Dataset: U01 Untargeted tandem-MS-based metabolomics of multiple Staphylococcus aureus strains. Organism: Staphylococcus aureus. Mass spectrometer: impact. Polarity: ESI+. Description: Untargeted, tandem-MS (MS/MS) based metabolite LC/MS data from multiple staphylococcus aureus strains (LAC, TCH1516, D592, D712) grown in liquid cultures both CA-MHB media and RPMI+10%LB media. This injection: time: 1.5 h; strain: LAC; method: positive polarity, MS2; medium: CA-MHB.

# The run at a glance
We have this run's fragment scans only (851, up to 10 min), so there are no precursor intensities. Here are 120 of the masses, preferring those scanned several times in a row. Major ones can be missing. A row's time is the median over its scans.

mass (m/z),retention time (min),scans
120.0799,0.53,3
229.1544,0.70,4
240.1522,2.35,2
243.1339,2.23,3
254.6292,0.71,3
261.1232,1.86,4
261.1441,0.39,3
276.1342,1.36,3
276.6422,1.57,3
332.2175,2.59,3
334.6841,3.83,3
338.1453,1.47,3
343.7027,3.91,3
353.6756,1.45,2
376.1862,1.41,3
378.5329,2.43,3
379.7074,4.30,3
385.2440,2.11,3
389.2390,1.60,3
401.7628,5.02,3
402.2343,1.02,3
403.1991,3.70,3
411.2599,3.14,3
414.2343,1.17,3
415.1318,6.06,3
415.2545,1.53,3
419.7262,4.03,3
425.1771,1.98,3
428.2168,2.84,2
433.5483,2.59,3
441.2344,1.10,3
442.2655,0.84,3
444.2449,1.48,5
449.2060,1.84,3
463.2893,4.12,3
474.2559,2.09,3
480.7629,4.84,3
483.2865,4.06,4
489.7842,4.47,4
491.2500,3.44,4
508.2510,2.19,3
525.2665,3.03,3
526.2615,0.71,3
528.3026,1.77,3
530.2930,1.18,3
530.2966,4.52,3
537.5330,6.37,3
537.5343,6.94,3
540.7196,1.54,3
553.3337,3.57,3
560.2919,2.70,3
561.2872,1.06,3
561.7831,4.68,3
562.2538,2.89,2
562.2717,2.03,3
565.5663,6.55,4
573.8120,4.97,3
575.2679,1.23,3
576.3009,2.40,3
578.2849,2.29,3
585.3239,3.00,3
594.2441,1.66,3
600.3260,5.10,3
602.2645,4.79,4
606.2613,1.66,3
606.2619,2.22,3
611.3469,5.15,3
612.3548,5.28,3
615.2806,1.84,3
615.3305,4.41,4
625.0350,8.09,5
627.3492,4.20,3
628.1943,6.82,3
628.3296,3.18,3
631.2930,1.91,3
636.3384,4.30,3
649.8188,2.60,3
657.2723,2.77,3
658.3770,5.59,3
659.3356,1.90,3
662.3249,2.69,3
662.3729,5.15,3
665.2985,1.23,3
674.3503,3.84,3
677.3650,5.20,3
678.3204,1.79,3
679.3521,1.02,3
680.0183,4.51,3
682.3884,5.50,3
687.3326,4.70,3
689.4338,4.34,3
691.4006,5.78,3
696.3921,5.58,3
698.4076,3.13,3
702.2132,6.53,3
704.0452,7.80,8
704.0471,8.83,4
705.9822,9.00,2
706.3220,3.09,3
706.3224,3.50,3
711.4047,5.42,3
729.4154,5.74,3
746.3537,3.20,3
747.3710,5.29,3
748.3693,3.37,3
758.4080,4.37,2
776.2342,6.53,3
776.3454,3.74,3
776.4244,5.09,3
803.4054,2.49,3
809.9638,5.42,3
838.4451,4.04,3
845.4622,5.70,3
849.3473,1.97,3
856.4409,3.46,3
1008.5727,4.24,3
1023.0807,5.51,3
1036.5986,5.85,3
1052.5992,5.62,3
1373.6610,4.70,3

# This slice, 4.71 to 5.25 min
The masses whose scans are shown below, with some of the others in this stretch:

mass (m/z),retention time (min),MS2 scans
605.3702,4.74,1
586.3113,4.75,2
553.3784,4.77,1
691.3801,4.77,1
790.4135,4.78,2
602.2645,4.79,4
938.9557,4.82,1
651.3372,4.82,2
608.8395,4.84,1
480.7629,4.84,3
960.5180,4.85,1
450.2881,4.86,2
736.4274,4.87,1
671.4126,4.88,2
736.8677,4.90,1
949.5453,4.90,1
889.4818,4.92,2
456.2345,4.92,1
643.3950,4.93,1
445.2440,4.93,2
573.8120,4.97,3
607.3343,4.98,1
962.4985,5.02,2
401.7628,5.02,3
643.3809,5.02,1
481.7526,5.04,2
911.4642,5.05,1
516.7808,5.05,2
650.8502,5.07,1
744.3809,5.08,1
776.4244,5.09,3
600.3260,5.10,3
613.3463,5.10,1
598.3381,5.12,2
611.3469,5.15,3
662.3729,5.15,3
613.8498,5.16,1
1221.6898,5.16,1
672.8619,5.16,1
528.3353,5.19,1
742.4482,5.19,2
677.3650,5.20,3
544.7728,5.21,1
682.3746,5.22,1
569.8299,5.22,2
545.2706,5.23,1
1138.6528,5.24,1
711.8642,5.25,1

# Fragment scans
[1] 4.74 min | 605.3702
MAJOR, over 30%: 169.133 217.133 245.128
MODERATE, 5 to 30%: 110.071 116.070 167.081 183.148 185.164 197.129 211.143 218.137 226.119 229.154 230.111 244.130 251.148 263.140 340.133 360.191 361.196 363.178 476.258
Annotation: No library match. Formula: undetermined. Small ions: 116.070 C5H10NO2+.

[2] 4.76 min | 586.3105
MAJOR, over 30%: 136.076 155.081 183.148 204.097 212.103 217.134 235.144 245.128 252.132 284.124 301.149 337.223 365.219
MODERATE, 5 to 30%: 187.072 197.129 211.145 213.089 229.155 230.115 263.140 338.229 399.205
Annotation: Ion formula probably C26H44N5O10+. The call may need more than this one scan. Estimated probability 0.62.
Peaks: 136.076 C8H10NO+; 155.081 C7H11N2O2+; 183.148 C10H19N2O+; 187.072 C7H11N2O4+; 204.097 C7H14N3O4+; 211.145 C11H19N2O2+; 212.103 C9H14N3O3+; 213.089 C14H13O2+; 217.134 C13H17N2O+; 229.155 C11H21N2O3+; 235.144 C13H19N2O2+; 245.128 C14H17N2O2+; 252.132 C12H18N3O3+; 284.124 C12H18N3O5+; 399.205 C14H31N4O9+

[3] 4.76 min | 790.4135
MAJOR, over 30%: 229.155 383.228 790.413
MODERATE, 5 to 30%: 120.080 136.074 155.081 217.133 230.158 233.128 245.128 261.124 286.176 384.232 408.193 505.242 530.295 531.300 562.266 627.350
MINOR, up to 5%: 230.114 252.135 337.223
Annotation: [M+H]+ of C41H55N7O9; a weak lead is CCC(C)C(NC(=O)C1CCCN1C(=O)CNC(=O)C1CCCN1C(=O)C(Cc1ccccc1)NC(=O)C1CCCN1C(=O)C(N)Cc1ccc(O)cc1)C(=O)O or something close to it. Estimated probability 0.62.
Peaks: 120.080 C8H10N+; 136.074 C8H10NO+; 155.081 C7H11N2O2+; 217.133 C13H17N2O+; 229.155 C11H21N2O3+; 233.128 C13H17N2O2+; 245.128 C14H17N2O2+; 562.266 C30H36N5O6+; 790.413 C41H56N7O9+ (precursor)

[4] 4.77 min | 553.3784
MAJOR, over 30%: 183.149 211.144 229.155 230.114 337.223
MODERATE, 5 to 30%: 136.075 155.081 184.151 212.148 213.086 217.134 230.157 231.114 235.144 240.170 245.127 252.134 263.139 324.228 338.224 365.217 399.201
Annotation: Likely formula C28H49N5O6 ([M+H]+, ion C28H50N5O6+). The selected precursor is its M+1 isotope peak. Estimated probability 0.79.

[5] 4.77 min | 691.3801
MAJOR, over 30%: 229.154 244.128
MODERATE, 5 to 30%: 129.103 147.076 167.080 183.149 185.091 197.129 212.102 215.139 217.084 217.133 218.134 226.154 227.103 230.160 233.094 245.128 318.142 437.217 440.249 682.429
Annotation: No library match. Formula: undetermined. Small ions: 129.103 C6H13N2O+.

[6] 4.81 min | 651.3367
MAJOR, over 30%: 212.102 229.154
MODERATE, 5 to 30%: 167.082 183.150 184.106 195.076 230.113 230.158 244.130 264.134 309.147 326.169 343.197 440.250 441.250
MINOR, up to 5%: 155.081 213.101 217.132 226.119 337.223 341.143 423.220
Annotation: Likely formula C30H46N6O10 ([M+H]+, ion C30H47N6O10+). A better scan would help confirm this. Estimated probability 0.86.
Peaks: 167.082 C8H11N2O2+; 184.106 C8H14N3O2+; 195.076 C9H11N2O3+; 212.102 C9H14N3O3+; 217.132 C13H17N2O+; 229.154 C11H21N2O3+; 230.113 C9H16N3O4+; 309.147 C20H21O3+; 326.169 C15H24N3O5+

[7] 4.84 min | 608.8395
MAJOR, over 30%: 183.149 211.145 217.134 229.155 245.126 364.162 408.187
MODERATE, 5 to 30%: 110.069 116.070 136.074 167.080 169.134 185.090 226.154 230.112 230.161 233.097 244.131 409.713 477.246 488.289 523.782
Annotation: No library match. Formula: undetermined. Small ions: 169.134 C9H17N2O+, 116.070 C5H10NO2+.

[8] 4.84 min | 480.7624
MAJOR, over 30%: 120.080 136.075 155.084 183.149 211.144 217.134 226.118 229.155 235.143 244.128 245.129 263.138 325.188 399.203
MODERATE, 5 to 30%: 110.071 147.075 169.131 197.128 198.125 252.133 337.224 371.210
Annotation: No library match. Formula: undetermined. Small ions: 120.080 C8H10N+.

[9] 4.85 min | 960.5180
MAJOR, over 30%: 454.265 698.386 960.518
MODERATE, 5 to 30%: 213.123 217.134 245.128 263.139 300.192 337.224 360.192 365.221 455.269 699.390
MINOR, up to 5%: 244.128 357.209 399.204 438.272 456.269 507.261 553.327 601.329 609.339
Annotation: Likely formula C49H69N9O11 ([M+H]+, ion C49H70N9O11+). Estimated probability 0.87.
Peaks: 213.123 C10H17N2O3+; 217.134 C13H17N2O+; 245.128 C14H17N2O2+; 263.139 C14H19N2O3+; 960.518 C49H70N9O11+ (precursor)

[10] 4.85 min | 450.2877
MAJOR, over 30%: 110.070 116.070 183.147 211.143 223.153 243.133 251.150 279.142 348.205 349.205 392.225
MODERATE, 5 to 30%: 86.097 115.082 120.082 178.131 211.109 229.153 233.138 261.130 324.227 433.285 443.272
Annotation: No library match. Formula: undetermined. Small ions: 116.070 C5H10NO2+, 86.097 C5H12N+.

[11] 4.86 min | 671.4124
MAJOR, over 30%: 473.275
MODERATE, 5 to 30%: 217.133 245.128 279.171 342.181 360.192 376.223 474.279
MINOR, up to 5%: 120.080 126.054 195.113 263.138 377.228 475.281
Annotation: [M+H]+ of C35H54N6O7; a weak lead is CC(C)CC(NC(=O)C(Cc1ccccc1)NC(=O)C1CCCN1C(=O)C1CCCN1C(=O)C(NC(=O)C(N)C(C)C)C(C)C)C(=O)O or something close to it. Estimated probability 0.58. Class: Polypeptides.
Peaks: 195.113 C10H15N2O2+; 217.133 C13H17N2O+; 245.128 C14H17N2O2+; 473.275 C25H37N4O5+

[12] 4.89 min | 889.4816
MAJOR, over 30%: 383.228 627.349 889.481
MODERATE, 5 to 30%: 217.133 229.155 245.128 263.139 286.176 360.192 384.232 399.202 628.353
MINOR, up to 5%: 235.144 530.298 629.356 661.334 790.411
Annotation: [M+H]+ of C46H64N8O10; a weak lead is CCC(C)C(NC(=O)C1CCCN1C(=O)CNC(=O)C1CCCN1C(=O)C(Cc1ccccc1)NC(=O)C1CCCN1C(=O)C(Cc1ccc(O)cc1)NC(=O)C(N)C(C)C)C(=O)O or something close to it. Estimated probability 0.51. Class: Carboxylic acids and derivatives.
Peaks: 217.133 C13H17N2O+; 229.155 C11H21N2O3+; 263.139 C14H19N2O3+; 889.481 C46H65N8O10+ (precursor)
Ranked candidates for C46H64N8O10 [M+H]+: CCC(C)C(NC(=O)C1CCCN1C(=O)CNC(=O)C1CCCN1C(=O)C(Cc1ccccc1)NC(=O)C1CCCN1C(=O)C(Cc1ccc(O)cc1)NC(=O)C(N)C(C)C)C(=O)O, p=38%; not listed, p=62%

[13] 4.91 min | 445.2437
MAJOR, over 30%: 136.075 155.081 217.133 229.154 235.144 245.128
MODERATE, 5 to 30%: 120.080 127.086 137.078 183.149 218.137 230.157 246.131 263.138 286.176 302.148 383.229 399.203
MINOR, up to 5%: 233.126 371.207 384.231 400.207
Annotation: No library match. Tentative formulas, best first: C23H33N4O5+ 0.08. Neutral losses: C2H6O to 399.203. Small ions: 120.080 C8H10N+.

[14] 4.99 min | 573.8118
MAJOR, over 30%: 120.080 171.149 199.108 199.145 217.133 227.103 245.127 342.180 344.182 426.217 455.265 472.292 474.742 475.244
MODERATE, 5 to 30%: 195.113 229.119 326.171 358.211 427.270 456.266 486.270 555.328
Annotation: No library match. Formula: undetermined. Small ions: 120.080 C8H10N+.

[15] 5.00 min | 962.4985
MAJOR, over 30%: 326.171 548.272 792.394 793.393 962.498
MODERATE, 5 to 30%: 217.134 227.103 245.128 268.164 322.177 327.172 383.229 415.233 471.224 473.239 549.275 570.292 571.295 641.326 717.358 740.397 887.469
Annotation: Likely formula C48H67N9O12 ([M+H]+, ion C48H68N9O12+). Estimated probability 0.85. Class: Carboxylic acids and derivatives.
Peaks: 217.134 C13H17N2O+; 245.128 C14H17N2O2+; 268.164 C13H22N3O3+; 962.498 C48H68N9O12+ (precursor)
Ranked candidates for C48H67N9O12 [M+H]+: CC(NC(=O)C(N)C(C)C)C(=O)N1CCCC1C(=O)NC(Cc1ccccc1)C(=O)N1CCCC1C(=O)NC(CCC(=O)O)C(=O)NC(C(=O)NC(Cc1ccccc1)C(=O)NCC(=O)O)C(C)C (in silico), p=14%; not listed, p=86%

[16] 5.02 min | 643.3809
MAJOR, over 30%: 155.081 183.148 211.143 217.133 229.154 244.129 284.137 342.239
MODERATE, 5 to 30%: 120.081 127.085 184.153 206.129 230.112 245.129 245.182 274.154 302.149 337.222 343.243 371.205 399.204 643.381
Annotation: Likely formula C33H50N6O7 ([M+H]+, ion C33H51N6O7+). Estimated probability 0.83. Class: Polypeptides.
Peaks: 120.081 C8H10N+; 155.081 C7H11N2O2+; 183.148 C10H19N2O+; 211.143 C11H19N2O2+; 217.133 C13H17N2O+; 229.154 C11H21N2O3+; 230.112 C9H16N3O4+; 244.129 C10H18N3O4+; 274.154 C15H20N3O2+; 284.137 C16H18N3O2+; 302.149 C16H20N3O3+; 399.204 C21H27N4O4+; 643.381 C33H51N6O7+ (precursor)
Ranked candidates for C33H50N6O7 [M+H]+: CCC(C)C(NC(=O)C(NC(=O)C1CCCN1C(=O)C(Cc1ccccc1)NC(=O)C1CCCN1C(=O)CN)C(C)CC)C(=O)O, p=9%; CCC(C)C(NC(=O)C1CCCN1C(=O)C(Cc1ccccc1)NC(=O)C1CCCN1C(=O)CN)C(=O)NC(CC(C)C)C(=O)O, p=3%; not listed, p=88%

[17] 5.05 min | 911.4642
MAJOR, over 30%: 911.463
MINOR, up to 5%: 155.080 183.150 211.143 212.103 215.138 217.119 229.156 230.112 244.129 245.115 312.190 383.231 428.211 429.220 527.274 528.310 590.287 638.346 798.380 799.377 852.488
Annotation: Likely formula C46H64N8O10 ([M+Na]+, ion C46H64N8NaO10+). Estimated probability 0.90. Class: Carboxylic acids and derivatives. Another ion of the same compound would help confirm this.
Peaks: 155.080 C7H11N2O2+; 911.463 C46H64N8NaO10+ (precursor)

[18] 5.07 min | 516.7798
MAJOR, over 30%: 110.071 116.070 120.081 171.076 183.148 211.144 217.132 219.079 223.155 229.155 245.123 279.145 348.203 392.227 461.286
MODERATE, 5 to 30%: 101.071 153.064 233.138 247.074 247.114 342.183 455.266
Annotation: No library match. Formula: undetermined. Small ions: 120.081 C8H10N+, 116.070 C5H10NO2+, 101.071 C4H9N2O+.

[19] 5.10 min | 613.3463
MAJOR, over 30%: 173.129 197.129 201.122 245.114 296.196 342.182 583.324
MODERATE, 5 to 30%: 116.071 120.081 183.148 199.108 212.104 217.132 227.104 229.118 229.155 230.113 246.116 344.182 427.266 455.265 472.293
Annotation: Ion formula probably C29H49N4O10+. Estimated probability 0.51.
Peaks: 116.071 C5H10NO2+; 120.081 C8H10N+; 173.129 C8H17N2O2+; 183.148 C10H19N2O+; 197.129 C10H17N2O2+; 199.108 C9H15N2O3+; 201.122 C9H17N2O3+; 217.132 C13H17N2O+; 229.118 C10H17N2O4+; 229.155 C11H21N2O3+; 230.113 C9H16N3O4+; 245.114 C10H17N2O5+; 296.196 C15H26N3O3+

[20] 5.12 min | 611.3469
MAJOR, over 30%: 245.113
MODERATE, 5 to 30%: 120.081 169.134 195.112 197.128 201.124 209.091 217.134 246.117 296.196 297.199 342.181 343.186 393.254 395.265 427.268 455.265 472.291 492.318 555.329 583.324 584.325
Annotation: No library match. Formula: undetermined. Small ions: 169.134 C9H17N2O+, 120.081 C8H10N+.

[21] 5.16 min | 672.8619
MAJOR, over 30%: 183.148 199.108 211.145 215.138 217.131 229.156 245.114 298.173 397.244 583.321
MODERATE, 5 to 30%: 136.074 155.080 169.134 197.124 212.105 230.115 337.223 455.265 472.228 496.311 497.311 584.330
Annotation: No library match. Formula: undetermined. Small ions: 169.134 C9H17N2O+.

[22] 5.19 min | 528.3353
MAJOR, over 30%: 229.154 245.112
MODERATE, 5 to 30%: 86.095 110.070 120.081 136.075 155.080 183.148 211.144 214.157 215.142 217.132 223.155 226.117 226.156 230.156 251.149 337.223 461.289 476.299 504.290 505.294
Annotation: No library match. Formula: undetermined. Small ions: 120.081 C8H10N+, 86.095 C5H12N+.

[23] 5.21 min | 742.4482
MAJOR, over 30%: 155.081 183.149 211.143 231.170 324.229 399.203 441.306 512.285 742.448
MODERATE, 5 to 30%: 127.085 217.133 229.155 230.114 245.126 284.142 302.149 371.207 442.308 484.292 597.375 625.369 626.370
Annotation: [M+H]+ of C38H59N7O8; a weak lead is CCC(C)C(NC(=O)C(NC(=O)C1CCCN1C(=O)C(Cc1ccccc1)NC(=O)C1CCCN1C(=O)CN)C(C)CC)C(=O)NC(C(=O)O)C(C)C or something close to it. Estimated probability 0.52. Class: Polypeptides.
Peaks: 127.085 C6H11N2O+; 155.081 C7H11N2O2+; 183.149 C10H19N2O+; 211.143 C11H19N2O2+; 217.133 C13H17N2O+; 229.155 C11H21N2O3+; 231.170 C11H23N2O3+; 302.149 C16H20N3O3+; 512.285 C27H38N5O5+; 742.448 C38H60N7O8+ (precursor)
Ranked candidates for C38H59N7O8 [M+H]+: CCC(C)C(NC(=O)C(NC(=O)C1CCCN1C(=O)C(Cc1ccccc1)NC(=O)C1CCCN1C(=O)CN)C(C)CC)C(=O)NC(C(=O)O)C(C)C, p=42%; CCC(C)C(NC(=O)C1CCCN1C(=O)C(Cc1ccccc1)NC(=O)C1CCCN1C(=O)CN)C(=O)NC(CC(C)C)C(=O)NC(C(=O)O)C(C)C, p=12%; not listed, p=46%

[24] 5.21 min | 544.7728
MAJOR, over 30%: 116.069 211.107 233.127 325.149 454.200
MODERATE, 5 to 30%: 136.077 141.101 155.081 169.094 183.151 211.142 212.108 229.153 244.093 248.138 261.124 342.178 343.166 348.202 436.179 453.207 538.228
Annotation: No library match. Formula: undetermined. Small ions: 116.069 C5H10NO2+.

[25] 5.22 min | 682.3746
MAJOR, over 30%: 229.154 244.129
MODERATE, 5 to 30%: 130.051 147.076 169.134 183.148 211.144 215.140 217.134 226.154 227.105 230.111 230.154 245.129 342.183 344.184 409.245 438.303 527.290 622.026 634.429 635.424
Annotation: Ion formula probably C31H52N7O10+. Estimated probability 0.59.
Peaks: 147.076 C5H11N2O3+; 169.134 C9H17N2O+; 183.148 C10H19N2O+; 211.144 C11H19N2O2+; 217.134 C13H17N2O+; 226.154 C11H20N3O2+; 229.154 C11H21N2O3+; 230.111 C9H16N3O4+; 230.154 C15H20NO+; 245.129 C14H17N2O2+; 527.290 C26H43N2O9+

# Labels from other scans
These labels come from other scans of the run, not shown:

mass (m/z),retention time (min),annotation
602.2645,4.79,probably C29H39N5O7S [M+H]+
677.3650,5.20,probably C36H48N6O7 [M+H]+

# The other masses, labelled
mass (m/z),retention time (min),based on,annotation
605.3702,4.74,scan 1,unknown
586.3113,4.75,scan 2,tentatively C26H44N5O10+
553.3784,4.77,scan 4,perhaps an isotope peak of C28H50N5O6+
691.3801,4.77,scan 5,unknown
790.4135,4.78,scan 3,"tentatively CCC(C)C(NC(=O)C1CCCN1C(=O)CNC(=O)C1CCCN1C(=O)C(Cc1ccccc1)NC(=O)C1CCCN1C(=O)C(N)Cc1ccc(O)cc1)C(=O)O or an isomer, C41H55N7O9 [M+H]+"
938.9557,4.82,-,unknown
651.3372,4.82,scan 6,probably C30H46N6O10 [M+H]+
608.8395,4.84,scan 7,unknown
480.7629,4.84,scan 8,unknown
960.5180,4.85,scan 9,probably C49H69N9O11 [M+H]+
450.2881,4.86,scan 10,unknown
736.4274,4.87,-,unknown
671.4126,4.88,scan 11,"tentatively CC(C)CC(NC(=O)C(Cc1ccccc1)NC(=O)C1CCCN1C(=O)C1CCCN1C(=O)C(NC(=O)C(N)C(C)C)C(C)C)C(=O)O or an isomer, C35H54N6O7 [M+H]+"
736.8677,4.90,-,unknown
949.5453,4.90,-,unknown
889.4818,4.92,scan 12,"tentatively CCC(C)C(NC(=O)C1CCCN1C(=O)CNC(=O)C1CCCN1C(=O)C(Cc1ccccc1)NC(=O)C1CCCN1C(=O)C(Cc1ccc(O)cc1)NC(=O)C(N)C(C)C)C(=O)O or an isomer, C46H64N8O10 [M+H]+"
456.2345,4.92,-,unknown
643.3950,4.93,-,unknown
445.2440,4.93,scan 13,unknown
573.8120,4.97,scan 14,unknown
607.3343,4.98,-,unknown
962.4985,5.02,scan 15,probably C48H67N9O12 [M+H]+
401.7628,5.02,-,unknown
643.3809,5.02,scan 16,probably C33H50N6O7 [M+H]+
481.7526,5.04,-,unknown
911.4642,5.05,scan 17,probably C46H64N8O10 [M+Na]+
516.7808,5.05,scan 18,unknown
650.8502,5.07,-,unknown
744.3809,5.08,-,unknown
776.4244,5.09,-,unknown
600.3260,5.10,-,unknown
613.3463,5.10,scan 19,tentatively C29H49N4O10+
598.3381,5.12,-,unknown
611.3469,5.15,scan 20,unknown
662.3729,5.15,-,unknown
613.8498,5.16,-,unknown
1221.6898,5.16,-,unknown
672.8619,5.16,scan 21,unknown
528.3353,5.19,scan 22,unknown
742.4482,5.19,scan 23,"tentatively CCC(C)C(NC(=O)C(NC(=O)C1CCCN1C(=O)C(Cc1ccccc1)NC(=O)C1CCCN1C(=O)CN)C(C)CC)C(=O)NC(C(=O)O)C(C)C or an isomer, C38H59N7O8 [M+H]+"
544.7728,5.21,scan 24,unknown
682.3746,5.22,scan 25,tentatively C31H52N7O10+
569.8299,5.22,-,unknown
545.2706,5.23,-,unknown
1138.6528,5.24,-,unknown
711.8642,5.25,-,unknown